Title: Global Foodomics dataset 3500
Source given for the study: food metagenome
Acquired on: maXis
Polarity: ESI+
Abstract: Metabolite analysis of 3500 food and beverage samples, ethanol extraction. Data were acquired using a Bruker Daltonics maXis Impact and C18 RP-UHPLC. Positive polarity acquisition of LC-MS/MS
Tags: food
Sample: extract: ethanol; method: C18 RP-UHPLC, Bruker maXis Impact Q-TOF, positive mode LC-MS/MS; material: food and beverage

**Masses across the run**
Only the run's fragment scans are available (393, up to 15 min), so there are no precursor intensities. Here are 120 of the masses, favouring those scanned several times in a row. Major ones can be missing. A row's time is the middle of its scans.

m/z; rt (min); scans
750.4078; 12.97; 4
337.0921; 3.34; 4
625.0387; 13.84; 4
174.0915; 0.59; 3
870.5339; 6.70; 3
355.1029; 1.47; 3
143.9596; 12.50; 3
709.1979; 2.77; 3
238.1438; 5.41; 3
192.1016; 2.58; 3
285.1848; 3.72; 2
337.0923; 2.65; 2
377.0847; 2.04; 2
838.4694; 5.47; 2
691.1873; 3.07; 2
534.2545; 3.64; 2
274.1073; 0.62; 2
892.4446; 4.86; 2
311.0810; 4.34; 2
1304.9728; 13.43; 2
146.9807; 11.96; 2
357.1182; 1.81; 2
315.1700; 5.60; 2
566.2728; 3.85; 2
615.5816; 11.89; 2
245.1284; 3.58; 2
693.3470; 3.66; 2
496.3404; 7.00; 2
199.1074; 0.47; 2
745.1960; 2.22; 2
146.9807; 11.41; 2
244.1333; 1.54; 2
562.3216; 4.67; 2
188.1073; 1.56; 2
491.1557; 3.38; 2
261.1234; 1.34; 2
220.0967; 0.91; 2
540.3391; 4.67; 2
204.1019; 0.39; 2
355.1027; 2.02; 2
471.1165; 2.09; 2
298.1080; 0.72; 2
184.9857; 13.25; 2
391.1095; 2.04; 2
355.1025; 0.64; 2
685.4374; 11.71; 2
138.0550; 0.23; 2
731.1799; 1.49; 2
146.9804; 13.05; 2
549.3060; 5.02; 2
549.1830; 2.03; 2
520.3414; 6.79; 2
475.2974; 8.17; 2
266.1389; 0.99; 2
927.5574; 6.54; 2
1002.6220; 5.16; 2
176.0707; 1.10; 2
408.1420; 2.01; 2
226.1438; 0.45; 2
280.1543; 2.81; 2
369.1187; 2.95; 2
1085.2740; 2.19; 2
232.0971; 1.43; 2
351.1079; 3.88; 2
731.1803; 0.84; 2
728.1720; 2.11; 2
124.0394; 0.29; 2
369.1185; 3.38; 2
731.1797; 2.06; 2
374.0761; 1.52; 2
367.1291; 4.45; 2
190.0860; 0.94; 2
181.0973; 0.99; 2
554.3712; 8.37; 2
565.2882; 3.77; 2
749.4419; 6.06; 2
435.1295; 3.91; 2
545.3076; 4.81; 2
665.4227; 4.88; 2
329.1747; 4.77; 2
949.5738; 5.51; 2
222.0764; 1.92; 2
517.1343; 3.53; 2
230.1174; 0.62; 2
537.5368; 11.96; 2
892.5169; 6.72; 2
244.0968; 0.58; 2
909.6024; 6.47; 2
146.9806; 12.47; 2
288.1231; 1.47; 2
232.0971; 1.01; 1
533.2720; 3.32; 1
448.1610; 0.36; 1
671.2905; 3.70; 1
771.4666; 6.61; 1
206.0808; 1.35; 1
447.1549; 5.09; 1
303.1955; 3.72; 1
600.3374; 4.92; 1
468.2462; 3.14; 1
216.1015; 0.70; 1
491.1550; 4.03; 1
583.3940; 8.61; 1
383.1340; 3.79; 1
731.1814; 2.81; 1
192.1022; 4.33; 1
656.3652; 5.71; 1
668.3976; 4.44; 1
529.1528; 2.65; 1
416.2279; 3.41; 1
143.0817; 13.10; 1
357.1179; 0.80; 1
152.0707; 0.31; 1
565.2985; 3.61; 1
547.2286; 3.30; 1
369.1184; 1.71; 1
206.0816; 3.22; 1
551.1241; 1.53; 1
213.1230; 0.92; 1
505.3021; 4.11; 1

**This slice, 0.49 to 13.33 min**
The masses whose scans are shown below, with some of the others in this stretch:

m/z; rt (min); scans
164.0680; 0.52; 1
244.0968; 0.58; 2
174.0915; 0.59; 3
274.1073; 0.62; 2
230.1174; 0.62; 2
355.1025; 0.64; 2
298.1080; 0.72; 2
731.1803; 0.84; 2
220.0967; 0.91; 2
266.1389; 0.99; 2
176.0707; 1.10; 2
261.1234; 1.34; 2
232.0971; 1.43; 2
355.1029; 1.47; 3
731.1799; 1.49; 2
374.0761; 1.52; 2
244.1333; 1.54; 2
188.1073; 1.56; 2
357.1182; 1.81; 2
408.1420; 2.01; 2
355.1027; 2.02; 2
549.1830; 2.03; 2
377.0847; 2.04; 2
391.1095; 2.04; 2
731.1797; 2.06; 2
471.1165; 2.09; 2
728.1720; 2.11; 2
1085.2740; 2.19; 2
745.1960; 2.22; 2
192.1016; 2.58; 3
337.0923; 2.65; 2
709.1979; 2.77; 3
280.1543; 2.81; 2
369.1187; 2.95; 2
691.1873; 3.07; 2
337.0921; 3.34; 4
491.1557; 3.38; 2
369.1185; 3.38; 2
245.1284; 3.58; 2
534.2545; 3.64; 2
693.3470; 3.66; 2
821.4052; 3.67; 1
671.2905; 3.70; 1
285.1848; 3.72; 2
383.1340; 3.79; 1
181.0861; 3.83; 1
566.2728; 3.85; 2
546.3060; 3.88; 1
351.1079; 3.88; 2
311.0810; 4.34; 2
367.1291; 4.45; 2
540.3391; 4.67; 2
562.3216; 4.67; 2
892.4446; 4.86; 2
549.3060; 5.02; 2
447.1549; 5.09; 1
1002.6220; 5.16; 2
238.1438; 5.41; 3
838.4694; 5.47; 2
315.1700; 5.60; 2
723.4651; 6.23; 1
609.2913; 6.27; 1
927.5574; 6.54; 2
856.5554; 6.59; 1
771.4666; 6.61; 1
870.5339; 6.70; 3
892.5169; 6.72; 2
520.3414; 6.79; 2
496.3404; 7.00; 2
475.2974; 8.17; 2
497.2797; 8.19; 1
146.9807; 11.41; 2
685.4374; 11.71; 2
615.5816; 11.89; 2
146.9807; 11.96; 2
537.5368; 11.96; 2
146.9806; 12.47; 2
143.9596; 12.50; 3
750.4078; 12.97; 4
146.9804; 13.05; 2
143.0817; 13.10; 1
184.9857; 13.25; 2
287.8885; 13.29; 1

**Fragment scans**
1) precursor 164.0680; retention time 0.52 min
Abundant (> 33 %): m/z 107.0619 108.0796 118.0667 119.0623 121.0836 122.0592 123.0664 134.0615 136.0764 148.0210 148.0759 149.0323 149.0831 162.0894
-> Low-mass fragments fit 123.0664 C5H7N4+.

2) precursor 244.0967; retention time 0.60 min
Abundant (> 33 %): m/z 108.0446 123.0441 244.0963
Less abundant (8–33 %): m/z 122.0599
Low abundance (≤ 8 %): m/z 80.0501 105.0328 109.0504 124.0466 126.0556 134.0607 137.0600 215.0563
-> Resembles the [M+H]+ spectrum of Equol (Oc1ccc(C2COc3cc(O)ccc3C2)cc1, m/z 243.1016); the precursor differs by +N -CH. 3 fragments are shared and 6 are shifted. Likely C14H13NO3, observed as [M+H]+. The scaffold is a hypothesis.

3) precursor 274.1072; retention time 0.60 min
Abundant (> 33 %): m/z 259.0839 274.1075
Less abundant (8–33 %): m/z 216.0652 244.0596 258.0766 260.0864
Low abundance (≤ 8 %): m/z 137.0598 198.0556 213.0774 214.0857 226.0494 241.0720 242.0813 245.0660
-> C15H16NO4+; most likely C15H15NO4 as [M+H]+. No structure assigned. (p = 0.99)

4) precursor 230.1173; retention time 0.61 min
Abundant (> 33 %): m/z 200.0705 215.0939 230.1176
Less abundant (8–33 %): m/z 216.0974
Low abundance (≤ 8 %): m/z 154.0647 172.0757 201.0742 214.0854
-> Assigned ions: 200.0705 C12H10NO2+, 172.0757 C11H10NO+. C14H16NO2+; most likely C14H15NO2 as [M+H]+. No structure assigned. (p = 0.98)

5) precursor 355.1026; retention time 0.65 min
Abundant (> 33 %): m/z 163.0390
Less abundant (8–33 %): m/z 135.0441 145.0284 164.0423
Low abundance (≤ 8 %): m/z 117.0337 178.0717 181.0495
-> Marker ions: 163.0390 caffeoyl acylium. [M+H]+, C16H18O9, c1cc(O)c(O)cc1C=CC(=O)OC1CC(O)(C(=O)O)CC(O)C1O, Chlorogenic Acid [level 2] Alternative with the same formula: Cryptochlorogenic acid (O=C(C=Cc1ccc(O)c(O)c1)OC1C(O)CC(O)(C(=O)O)CC1O).

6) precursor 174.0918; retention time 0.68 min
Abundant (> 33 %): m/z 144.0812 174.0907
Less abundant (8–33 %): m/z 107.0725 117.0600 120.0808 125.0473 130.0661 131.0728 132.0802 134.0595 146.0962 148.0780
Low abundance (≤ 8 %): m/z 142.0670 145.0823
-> Fragments: 144.0812 C10H10N+, 134.0595 C8H8NO+. Ion formula C11H12NO+; adduct and structure open. (p = 0.93)

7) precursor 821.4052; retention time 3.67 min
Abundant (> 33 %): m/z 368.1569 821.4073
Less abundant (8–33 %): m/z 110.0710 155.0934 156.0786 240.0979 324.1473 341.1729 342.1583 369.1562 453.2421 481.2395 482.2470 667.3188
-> Peaks explained: 482.2470 C19H32N9O6+, 341.1729 C17H21N6O2+, 240.0979 C10H14N3O4+, 155.0934 C6H11N4O+, 110.0710 C5H8N3+. Best ion formula, uncertain: C38H53N12O9+. (p = 0.58)

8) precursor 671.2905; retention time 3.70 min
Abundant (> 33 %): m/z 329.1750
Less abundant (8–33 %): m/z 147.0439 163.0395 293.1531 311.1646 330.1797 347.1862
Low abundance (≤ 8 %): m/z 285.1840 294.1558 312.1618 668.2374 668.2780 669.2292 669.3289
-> Precursor loses C12H20O10 to 347.1862. C32H47O15+; most likely C32H46O15 as [M+H]+. No structure assigned. (p = 0.89)

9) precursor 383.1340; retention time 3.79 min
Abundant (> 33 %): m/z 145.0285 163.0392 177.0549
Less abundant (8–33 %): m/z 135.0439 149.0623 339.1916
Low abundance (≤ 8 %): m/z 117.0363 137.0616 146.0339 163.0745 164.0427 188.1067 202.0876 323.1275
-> C18H23O9+; most likely C18H22O9 as [M+H]+. No structure assigned. This scan alone may not settle the call. (p = 0.88).
Ranked candidates for C18H22O9 [M+H]+: Ethyl chlorogenate, CCOC(=O)C1(O)CC(O)C(O)C(OC(=O)C=Cc2ccc(O)c(O)c2)C1 36%; Ethyl 4-O-caffeoylquinate, CCOC(=O)C1(O)CC(O)C(OC(=O)C=Cc2ccc(O)c(O)c2)C(O)C1 5%; COC(=O)C1(O)CC(O)C(OC(=O)C=Cc2ccc(O)c(OC)c2)C(O)C1 3%; none of these 56%

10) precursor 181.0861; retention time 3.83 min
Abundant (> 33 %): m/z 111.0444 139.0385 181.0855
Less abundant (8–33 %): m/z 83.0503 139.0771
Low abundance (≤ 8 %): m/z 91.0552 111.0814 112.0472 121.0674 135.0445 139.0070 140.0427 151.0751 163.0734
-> Precursor loses C3H6 to 139.0385. Best ion formula, uncertain: C10H13O3+. This spectrum alone may not be enough to confirm it. (p = 0.53)

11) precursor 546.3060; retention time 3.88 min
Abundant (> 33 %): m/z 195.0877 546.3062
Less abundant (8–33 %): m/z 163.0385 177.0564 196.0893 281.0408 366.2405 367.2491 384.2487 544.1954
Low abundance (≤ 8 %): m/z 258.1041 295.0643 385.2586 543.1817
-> Best ion formula, uncertain: C26H40N7O6+. This scan alone may not settle the call. (p = 0.54)

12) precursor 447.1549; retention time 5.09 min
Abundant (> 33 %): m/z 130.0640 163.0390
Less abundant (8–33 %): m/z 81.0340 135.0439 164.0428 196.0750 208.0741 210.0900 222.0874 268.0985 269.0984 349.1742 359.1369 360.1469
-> C25H23N2O6+; most likely C25H22N2O6 as [M+H]+. No structure assigned. (p = 0.85). Class: Carboxylic acids and derivatives.
Ranked candidates for C25H22N2O6 [M+H]+: O=C(O)C(Cc1c[nH]c2ccccc12)N(Cc1ccco1)C(=O)C=Cc1ccc(O)c(O)c1 (in silico) 19%; none of these 81%

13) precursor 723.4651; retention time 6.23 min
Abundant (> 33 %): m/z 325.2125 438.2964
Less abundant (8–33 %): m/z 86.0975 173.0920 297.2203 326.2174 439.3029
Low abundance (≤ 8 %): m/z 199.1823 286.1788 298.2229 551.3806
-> C36H63N6O9+; most likely C36H62N6O9 as [M+H]+. No structure assigned. (p = 0.71)

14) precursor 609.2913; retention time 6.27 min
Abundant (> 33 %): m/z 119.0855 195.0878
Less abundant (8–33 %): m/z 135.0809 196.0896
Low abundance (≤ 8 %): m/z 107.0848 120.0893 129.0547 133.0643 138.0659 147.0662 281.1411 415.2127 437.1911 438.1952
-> Low-mass fragments fit 138.0659 C6H8N3O+, 135.0809 C9H11O+, 119.0855 C9H11+.

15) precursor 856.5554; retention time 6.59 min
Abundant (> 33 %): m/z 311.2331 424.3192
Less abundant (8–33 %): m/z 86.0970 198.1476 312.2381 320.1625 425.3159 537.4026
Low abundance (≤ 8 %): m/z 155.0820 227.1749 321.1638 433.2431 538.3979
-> Low-mass fragments fit 155.0820 C7H11N2O2+, 86.0970 C5H12N+.

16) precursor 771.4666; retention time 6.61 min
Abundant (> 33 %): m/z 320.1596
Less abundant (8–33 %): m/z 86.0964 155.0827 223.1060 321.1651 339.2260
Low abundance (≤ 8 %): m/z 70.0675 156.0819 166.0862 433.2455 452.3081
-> Best ion formula, uncertain: C40H63N6O9+. (p = 0.60)

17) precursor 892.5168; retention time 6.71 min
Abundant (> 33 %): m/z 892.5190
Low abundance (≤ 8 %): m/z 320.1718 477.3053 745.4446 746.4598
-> Precursor loses C6H10O4 to 746.4598. Best ion formula, uncertain: C45H71N7NaO10+. This scan alone may not settle the call. (p = 0.78)

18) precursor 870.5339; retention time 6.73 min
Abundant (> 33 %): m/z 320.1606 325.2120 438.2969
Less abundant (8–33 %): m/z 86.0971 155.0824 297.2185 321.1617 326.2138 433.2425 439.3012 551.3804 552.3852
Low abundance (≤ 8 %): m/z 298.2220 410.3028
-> Best ion formula, uncertain: C45H72N7O10+. (p = 0.64)

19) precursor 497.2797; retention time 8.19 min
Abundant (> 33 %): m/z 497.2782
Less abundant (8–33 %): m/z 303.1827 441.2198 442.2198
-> Ion formula C28H43NaO4P+; adduct and structure open. This ion alone may not settle the call.

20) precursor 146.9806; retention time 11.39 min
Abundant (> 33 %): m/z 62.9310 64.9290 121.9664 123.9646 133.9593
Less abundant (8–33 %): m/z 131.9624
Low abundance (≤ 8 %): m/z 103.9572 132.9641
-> Reads as inorganic or metal-containing ion. (p = 0.80)

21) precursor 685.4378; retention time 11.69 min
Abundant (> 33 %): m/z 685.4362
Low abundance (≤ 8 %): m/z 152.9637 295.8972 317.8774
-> Best ion formula, uncertain: C42H63NaO4P+. This ion alone may not settle the call.

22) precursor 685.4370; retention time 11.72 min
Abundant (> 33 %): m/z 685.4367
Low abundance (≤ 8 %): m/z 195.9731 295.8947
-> Ion formula C42H63NaO4P+; adduct and structure open. This ion alone may not settle the call.

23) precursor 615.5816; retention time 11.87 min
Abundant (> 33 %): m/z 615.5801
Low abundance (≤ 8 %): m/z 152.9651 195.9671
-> Best ion formula, uncertain: C38H76N2NaO2+. This scan alone may not settle the call.

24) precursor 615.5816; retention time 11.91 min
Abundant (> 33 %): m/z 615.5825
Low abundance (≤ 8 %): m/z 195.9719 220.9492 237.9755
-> Reads as inorganic or metal-containing ion. (p = 0.80)

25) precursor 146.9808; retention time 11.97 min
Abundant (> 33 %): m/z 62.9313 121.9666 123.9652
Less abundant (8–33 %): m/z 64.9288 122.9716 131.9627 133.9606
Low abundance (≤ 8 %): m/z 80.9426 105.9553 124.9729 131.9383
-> Reads as inorganic or metal-containing ion. (p = 0.80)

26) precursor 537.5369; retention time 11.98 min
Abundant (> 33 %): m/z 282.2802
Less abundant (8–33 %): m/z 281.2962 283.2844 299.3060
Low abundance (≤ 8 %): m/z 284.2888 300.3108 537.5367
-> [M+H]+ of C34H68N2O2; a weak lead is N-[2-(hexadecanoylamino)ethyl]hexadecanamide, CCCCCCCCCCCCCCCC(=O)NCCNC(=O)CCCCCCCCCCCCCCC or something close to it. (p = 0.68) Class: Fatty Acyls.

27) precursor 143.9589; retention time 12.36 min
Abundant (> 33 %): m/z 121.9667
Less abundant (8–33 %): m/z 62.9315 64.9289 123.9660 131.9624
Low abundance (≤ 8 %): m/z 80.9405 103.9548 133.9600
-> Reads as inorganic or metal-containing ion. (p = 0.80)

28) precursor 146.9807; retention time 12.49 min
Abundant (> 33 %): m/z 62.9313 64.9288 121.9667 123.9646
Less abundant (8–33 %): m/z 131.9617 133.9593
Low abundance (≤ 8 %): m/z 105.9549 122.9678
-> Reads as inorganic or metal-containing ion. (p = 0.80)

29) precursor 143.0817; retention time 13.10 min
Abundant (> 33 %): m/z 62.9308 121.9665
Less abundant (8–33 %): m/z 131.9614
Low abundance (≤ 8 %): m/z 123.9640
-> Best ion formula, uncertain: C6H11N2O2+. Some main peaks are unassigned, so the spectrum may be mixed.

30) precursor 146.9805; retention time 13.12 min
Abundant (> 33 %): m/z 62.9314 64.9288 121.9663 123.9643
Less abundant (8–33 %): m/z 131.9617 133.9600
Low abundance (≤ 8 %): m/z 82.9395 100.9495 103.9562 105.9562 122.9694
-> Reads as inorganic or metal-containing ion. (p = 0.80)

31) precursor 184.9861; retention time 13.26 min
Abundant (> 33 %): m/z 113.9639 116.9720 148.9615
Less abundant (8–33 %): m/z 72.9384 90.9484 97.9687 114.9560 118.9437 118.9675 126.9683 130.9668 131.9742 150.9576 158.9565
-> Reads as inorganic or metal-containing ion. (p = 0.80)

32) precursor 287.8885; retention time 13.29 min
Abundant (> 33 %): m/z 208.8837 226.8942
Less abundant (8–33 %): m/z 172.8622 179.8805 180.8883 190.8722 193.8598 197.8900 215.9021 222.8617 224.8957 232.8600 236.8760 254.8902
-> Reads as inorganic or metal-containing ion. (p = 0.80)

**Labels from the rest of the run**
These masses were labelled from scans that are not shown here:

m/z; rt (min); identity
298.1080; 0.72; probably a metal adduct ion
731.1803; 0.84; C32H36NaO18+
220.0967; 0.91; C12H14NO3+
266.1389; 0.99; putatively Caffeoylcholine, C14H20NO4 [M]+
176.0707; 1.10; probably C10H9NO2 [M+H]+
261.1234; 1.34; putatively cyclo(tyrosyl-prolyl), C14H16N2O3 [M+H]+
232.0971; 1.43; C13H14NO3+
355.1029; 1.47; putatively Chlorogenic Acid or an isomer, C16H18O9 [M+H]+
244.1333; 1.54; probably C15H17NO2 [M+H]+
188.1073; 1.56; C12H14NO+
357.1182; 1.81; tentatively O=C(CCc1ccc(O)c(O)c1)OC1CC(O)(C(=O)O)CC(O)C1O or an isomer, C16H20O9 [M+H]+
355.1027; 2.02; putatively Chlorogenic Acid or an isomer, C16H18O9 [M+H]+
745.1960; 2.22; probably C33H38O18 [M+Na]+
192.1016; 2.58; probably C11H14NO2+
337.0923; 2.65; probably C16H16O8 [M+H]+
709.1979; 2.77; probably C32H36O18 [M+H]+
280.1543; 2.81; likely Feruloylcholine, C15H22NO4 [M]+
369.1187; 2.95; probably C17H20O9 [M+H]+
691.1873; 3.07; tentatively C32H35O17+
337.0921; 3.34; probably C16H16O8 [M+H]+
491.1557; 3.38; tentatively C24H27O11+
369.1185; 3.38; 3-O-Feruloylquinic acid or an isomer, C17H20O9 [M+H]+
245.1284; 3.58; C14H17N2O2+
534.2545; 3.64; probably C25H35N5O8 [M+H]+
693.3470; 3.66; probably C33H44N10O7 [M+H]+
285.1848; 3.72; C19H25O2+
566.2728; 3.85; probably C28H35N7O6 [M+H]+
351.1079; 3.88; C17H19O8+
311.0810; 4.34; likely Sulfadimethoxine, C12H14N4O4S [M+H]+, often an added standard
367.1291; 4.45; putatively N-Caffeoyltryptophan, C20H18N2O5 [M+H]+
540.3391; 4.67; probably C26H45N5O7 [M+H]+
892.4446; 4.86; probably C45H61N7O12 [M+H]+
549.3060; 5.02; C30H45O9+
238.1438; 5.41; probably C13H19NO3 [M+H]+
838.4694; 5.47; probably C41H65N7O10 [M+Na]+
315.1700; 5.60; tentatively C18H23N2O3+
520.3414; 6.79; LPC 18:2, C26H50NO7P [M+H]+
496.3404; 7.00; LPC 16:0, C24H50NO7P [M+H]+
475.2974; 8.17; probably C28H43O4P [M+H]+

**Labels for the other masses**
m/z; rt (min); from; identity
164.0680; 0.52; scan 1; unlabelled
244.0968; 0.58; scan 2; probably C14H13NO3 [M+H]+
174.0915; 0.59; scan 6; C11H12NO+
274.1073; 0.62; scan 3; probably C15H15NO4 [M+H]+
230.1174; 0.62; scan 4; probably C14H15NO2 [M+H]+
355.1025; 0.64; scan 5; putatively Chlorogenic Acid or an isomer, C16H18O9 [M+H]+
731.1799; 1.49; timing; probably [2M+Na]+ of the molecule that gives 355.1029 (putatively Chlorogenic Acid or an isomer)
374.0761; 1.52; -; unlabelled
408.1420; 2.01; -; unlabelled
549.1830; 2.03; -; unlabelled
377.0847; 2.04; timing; probably [M+Na]+ of the molecule that gives 355.1027 (putatively Chlorogenic Acid or an isomer)
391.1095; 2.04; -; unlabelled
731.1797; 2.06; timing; probably [2M+Na]+ of the molecule that gives 355.1027 (putatively Chlorogenic Acid or an isomer)
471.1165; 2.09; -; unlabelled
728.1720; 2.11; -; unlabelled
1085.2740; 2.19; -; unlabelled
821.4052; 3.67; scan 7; tentatively C38H53N12O9+
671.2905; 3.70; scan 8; probably C32H46O15 [M+H]+
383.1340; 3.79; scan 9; probably C18H22O9 [M+H]+
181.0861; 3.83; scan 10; tentatively C10H13O3+
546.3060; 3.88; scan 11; tentatively C26H40N7O6+
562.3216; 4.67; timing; probably [M+Na]+ of the molecule that gives 540.3391 (C26H45N5O7)
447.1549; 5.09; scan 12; probably C25H22N2O6 [M+H]+
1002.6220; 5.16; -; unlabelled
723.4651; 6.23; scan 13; probably C36H62N6O9 [M+H]+
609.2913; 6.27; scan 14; unlabelled
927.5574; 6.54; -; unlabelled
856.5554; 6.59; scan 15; unlabelled
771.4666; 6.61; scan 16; tentatively C40H63N6O9+
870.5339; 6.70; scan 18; tentatively C45H72N7O10+
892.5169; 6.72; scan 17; tentatively C45H71N7NaO10+
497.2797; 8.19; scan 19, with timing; probably [M+Na]+ of the molecule that gives 475.2974 (C28H43O4P)
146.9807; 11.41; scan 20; probably an inorganic or metal-containing ion
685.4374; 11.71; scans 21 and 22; tentatively C42H63NaO4P+
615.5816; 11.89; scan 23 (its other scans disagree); tentatively C38H76N2NaO2+
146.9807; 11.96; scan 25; probably an inorganic or metal-containing ion
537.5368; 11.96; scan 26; tentatively N-[2-(hexadecanoylamino)ethyl]hexadecanamide or an isomer, C34H68N2O2 [M+H]+, usually a lab contaminant
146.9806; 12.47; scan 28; probably an inorganic or metal-containing ion
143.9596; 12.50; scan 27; probably an inorganic or metal-containing ion
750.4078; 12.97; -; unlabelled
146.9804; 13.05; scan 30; probably an inorganic or metal-containing ion
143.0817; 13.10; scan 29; tentatively C6H11N2O2+ (the spectrum may be mixed)
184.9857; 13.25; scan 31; probably an inorganic or metal-containing ion
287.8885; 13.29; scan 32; probably an inorganic or metal-containing ion

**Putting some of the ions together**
- At 1.47 min, 2 masses probably come from one molecule, putatively Chlorogenic Acid or an isomer (C16H18O9): 355.1029 [M+H]+ and 731.1799 [2M+Na]+.
- At 2.02 min, 3 masses probably come from one molecule, putatively Chlorogenic Acid or an isomer (C16H18O9): 355.1027 [M+H]+, 377.0847 [M+Na]+ and 731.1797 [2M+Na]+.
- At 4.67 min, 2 masses probably come from one molecule, C26H45N5O7: 540.3391 [M+H]+ and 562.3216 [M+Na]+.
- At 8.17 min, 2 masses probably come from one molecule, C28H43O4P: 475.2974 [M+H]+ and 497.2797 [M+Na]+.